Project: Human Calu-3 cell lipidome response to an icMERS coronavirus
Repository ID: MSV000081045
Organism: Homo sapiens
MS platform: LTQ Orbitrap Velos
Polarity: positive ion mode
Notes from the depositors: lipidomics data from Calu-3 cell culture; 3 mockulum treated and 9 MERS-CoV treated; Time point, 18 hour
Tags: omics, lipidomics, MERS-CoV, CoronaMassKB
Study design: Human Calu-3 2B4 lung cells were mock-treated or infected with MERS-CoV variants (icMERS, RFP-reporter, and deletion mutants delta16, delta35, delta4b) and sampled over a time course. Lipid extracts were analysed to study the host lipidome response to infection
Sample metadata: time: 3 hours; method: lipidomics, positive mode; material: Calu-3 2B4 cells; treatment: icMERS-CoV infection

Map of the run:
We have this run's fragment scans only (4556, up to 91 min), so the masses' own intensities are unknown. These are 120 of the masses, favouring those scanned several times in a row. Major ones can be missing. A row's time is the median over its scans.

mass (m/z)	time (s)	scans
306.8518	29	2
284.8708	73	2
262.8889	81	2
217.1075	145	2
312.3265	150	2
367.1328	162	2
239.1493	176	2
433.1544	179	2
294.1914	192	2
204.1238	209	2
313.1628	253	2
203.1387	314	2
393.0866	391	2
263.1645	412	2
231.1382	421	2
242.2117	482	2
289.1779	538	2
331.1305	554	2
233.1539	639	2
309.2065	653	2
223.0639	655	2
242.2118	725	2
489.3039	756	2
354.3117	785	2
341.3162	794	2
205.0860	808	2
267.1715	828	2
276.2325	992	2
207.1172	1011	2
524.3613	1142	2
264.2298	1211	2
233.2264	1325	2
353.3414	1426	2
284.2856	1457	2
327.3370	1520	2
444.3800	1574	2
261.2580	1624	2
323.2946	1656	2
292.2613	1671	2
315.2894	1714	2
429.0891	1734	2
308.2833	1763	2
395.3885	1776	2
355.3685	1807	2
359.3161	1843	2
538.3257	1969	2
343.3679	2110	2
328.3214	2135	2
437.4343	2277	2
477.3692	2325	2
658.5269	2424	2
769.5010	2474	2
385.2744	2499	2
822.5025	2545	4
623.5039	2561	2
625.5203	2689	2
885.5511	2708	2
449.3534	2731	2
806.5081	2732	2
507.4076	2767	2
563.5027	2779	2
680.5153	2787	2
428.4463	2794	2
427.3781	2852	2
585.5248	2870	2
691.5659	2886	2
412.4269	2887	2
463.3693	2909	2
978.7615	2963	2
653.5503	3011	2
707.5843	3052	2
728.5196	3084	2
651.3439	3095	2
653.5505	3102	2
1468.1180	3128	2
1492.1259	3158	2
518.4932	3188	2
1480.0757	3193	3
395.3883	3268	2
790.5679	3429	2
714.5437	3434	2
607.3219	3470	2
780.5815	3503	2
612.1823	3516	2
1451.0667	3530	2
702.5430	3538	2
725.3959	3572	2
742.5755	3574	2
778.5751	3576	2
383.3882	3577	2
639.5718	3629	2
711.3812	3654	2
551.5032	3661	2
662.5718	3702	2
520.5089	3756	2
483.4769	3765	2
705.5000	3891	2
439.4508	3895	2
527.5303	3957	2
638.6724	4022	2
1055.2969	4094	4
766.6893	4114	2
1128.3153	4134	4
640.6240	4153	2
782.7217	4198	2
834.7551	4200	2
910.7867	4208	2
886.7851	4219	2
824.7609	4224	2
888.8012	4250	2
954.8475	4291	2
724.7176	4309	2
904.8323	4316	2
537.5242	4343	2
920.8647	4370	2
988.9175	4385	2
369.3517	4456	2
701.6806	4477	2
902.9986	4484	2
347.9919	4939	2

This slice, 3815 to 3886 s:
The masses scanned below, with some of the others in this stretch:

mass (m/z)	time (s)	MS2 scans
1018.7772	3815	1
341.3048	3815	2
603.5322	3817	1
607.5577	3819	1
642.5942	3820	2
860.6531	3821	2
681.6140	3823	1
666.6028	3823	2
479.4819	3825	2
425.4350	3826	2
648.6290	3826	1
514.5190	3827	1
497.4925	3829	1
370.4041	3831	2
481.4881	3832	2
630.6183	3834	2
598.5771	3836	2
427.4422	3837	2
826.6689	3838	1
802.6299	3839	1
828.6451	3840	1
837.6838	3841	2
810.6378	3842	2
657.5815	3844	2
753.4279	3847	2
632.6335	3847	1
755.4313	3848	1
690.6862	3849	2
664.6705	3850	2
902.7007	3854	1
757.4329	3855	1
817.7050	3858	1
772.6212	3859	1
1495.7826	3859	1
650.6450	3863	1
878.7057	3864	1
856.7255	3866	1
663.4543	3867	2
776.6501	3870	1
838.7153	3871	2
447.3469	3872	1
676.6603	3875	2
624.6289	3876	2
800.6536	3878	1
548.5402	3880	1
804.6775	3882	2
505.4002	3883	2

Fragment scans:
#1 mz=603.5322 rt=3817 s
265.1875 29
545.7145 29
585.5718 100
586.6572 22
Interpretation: Likely inorganic or metal-containing ion. Confidence 0.65.

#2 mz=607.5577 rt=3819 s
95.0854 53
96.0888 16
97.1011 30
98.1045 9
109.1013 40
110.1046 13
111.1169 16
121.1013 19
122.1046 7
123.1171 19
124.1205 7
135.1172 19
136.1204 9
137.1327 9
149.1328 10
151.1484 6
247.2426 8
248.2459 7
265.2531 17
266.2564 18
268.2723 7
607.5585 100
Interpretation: Best ion formula, uncertain: C39H73O4+.

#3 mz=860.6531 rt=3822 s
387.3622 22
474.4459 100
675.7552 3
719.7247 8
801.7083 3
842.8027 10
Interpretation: Composition C51H91NO7P+; not identified further. A better scan would help confirm this. Confidence 0.91.
Fragment ions:
387.3622 C27H47O+

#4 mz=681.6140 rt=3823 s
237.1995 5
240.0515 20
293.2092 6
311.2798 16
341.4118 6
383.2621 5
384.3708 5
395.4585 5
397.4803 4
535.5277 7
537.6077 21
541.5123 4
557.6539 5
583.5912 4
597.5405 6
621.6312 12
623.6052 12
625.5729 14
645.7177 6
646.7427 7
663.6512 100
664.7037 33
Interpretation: Likely inorganic or metal-containing ion. Confidence 0.65.

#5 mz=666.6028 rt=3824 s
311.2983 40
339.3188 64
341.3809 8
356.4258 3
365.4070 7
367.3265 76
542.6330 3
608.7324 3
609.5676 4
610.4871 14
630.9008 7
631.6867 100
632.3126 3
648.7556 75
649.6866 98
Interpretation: Best ion formula, uncertain: C41H80NO5+. Some main peaks are unassigned, so the spectrum may be mixed.

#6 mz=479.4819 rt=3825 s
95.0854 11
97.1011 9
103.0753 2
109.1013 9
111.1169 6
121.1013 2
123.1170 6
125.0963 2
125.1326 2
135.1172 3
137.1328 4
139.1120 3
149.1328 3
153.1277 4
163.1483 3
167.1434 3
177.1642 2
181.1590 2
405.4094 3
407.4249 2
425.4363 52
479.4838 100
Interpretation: Best ion formula, uncertain: C32H63O2+. Confidence 0.58.
Fragment ions:
479.4838 C32H63O2+ (precursor)
425.4363 C28H57O2+ (loss of C4H6)
407.4249 C28H55O+ (loss of C4H8O)
405.4094 C28H53O+ (loss of C4H10O)
167.1434 C11H19O+
163.1483 C12H19+
153.1277 C10H17O+
149.1328 C11H17+
139.1120 C9H15O+
137.1328 C10H17+
135.1172 C10H15+
125.1326 C9H17+
125.0963 C8H13O+
123.1170 C9H15+
111.1169 C8H15+
109.1013 C8H13+
97.1011 C7H13+
95.0854 C7H11+

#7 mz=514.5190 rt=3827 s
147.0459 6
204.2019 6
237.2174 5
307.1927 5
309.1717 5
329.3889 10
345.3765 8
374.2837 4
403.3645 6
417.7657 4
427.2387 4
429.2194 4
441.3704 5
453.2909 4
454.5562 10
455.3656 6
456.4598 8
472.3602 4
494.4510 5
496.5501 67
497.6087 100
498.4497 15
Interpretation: Best ion formula, uncertain: C32H68NO3+. A better scan would help confirm this. Some main peaks are unassigned, so the spectrum may be mixed.

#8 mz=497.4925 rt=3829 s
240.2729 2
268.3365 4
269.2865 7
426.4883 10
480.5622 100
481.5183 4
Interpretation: Best ion formula, uncertain: C32H65O3+. A better scan would help confirm this. Some main peaks are unassigned, so the spectrum may be mixed.

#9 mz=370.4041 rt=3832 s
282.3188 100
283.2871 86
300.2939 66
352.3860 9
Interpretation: Composition C24H52NO+; not identified further. A better scan would help confirm this.

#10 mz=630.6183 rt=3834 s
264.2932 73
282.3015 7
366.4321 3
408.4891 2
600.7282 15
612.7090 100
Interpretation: Composition C42H80NO2+; not identified further. A better scan would help confirm this. Some main peaks are unassigned, so the spectrum may be mixed.

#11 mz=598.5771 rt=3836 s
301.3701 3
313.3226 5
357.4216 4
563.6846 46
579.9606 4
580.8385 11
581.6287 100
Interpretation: Best ion formula, uncertain: C37H76NO4+. A better scan would help confirm this. Some main peaks are unassigned, so the spectrum may be mixed.

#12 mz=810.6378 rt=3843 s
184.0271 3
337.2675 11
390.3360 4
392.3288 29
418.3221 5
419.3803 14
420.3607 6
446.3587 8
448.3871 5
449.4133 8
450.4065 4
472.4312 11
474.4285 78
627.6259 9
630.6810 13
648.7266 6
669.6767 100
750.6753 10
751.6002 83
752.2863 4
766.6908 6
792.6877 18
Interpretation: Best ion formula, uncertain: C47H89NO7P+. Another ion of the same compound would help confirm this.

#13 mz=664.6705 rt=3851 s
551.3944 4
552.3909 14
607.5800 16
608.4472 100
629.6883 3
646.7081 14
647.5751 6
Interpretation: Likely inorganic or metal-containing ion. A better scan would help confirm this. Confidence 0.78.

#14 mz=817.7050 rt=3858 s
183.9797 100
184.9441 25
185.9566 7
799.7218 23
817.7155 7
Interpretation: Best ion formula, uncertain: C47H96N2O6P+. What was isolated is the M+2 isotope of that ion.

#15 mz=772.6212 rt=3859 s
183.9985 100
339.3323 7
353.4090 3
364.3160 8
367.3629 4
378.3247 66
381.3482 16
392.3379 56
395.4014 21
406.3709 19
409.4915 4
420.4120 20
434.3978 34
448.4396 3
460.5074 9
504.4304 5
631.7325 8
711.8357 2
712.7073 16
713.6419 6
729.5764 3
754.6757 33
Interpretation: Best ion formula, uncertain: C44H87NO7P+.

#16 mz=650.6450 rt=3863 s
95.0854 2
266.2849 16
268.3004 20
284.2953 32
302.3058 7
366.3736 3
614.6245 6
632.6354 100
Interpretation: Tentatively the lipid Cer 42:1;O2 (C42H83NO3, [M+H]+). Confidence 0.67.
Fragment ions:
632.6354 C42H82NO2+ (loss of H2O)
614.6245 C42H80NO+ (loss of 2 H2O)
302.3058 C18H40NO2+
284.2953 C18H38NO+
268.3004 C18H38N+
266.2849 C18H36N+

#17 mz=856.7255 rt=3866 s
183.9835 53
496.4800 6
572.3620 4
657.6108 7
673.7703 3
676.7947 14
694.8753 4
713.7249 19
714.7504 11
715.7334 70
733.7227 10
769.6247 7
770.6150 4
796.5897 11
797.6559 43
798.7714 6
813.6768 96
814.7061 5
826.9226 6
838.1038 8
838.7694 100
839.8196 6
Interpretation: Best ion formula, uncertain: C50H98NO9+. A better scan would help confirm this.

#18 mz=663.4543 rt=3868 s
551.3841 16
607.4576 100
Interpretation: Composition C42H64O4P+; not identified further. A better scan would help confirm this. Some main peaks are unassigned, so the spectrum may be mixed.

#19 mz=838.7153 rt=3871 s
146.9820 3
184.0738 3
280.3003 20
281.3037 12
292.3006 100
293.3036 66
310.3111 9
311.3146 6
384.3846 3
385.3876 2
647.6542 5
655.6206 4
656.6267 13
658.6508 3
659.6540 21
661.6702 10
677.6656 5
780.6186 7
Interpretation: Tentatively the lipid HexCer 44:2;O2 (C50H95NO8, [M+H]+). Confidence 0.58.
Fragment ions:
656.6267 C48H80+•
310.3111 C20H40NO+
292.3006 C20H38N+
280.3003 C19H38N+

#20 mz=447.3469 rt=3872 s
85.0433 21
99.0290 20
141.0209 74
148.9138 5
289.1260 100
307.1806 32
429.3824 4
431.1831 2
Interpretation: Best ion formula, uncertain: C28H47O4+. A better scan would help confirm this. Some main peaks are unassigned, so the spectrum may be mixed.

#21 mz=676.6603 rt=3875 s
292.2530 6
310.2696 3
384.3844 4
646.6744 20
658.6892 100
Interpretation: Best ion formula, uncertain: C44H86NO3+. Some main peaks are unassigned, so the spectrum may be mixed.

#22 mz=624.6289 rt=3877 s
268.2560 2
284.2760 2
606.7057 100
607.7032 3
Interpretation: Composition C40H82NO3+; not identified further. A better scan would help confirm this. Some main peaks are unassigned, so the spectrum may be mixed.

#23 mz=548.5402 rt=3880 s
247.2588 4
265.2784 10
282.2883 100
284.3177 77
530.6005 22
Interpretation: Composition C36H70NO2+; not identified further. A better scan would help confirm this. Some main peaks are unassigned, so the spectrum may be mixed.

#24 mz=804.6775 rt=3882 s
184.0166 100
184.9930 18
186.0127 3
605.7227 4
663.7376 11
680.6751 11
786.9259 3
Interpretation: Best ion formula, uncertain: C46H93NO7P+. What was isolated is the M+2 isotope of that ion. Confidence 0.64.

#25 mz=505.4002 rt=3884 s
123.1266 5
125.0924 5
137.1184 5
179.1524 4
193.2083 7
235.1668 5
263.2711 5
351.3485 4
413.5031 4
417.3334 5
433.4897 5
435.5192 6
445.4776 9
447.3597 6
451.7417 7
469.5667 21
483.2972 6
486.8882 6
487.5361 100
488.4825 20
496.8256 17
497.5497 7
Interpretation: Best ion formula, uncertain: C30H53N2O4+. A better scan would help confirm this.

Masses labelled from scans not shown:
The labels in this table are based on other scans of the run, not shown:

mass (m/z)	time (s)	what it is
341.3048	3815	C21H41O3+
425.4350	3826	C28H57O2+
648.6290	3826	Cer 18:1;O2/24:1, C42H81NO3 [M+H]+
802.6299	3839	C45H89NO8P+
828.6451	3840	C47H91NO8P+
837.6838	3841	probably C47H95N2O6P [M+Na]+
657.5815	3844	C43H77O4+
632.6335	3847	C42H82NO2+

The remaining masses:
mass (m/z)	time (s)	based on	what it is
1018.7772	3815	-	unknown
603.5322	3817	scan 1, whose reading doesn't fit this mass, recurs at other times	unknown (perhaps background, or a peak's tail)
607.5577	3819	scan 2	perhaps an isotope peak of C39H73O4+
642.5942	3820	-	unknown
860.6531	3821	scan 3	probably C51H91NO7P+
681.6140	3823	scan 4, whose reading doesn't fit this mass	unknown
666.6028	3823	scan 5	tentatively C41H80NO5+ (the spectrum may be mixed)
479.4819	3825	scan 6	tentatively C32H63O2+
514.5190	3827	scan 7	tentatively C32H68NO3+ (the spectrum may be mixed)
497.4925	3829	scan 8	tentatively C32H65O3+ (the spectrum may be mixed)
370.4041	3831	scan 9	probably C24H52NO+
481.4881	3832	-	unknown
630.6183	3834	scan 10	probably C42H80NO2+ (the spectrum may be mixed)
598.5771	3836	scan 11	tentatively C37H76NO4+ (the spectrum may be mixed)
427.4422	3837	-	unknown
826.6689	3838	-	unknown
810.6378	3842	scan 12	tentatively C47H89NO7P+
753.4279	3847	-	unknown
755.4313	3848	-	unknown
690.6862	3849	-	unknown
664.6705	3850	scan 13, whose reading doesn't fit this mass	unknown
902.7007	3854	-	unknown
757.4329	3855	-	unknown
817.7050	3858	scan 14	perhaps an isotope peak of C47H96N2O6P+
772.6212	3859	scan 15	tentatively C44H87NO7P+
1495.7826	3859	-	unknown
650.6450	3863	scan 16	tentatively Cer 42:1;O2, C42H83NO3 [M+H]+
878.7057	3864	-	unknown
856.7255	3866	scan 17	tentatively C50H98NO9+
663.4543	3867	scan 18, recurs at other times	probably C42H64O4P+ (the spectrum may be mixed) (perhaps background, or a peak's tail)
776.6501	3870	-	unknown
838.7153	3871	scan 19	tentatively HexCer 44:2;O2, C50H95NO8 [M+H]+
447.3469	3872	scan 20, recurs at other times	tentatively C28H47O4+ (the spectrum may be mixed) (perhaps background, or a peak's tail)
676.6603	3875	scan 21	tentatively C44H86NO3+ (the spectrum may be mixed)
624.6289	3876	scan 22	probably C40H82NO3+ (the spectrum may be mixed)
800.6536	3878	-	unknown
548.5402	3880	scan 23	probably C36H70NO2+ (the spectrum may be mixed)
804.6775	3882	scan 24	perhaps an isotope peak of C46H93NO7P+
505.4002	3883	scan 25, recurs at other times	tentatively C30H53N2O4+ (perhaps background, or a peak's tail)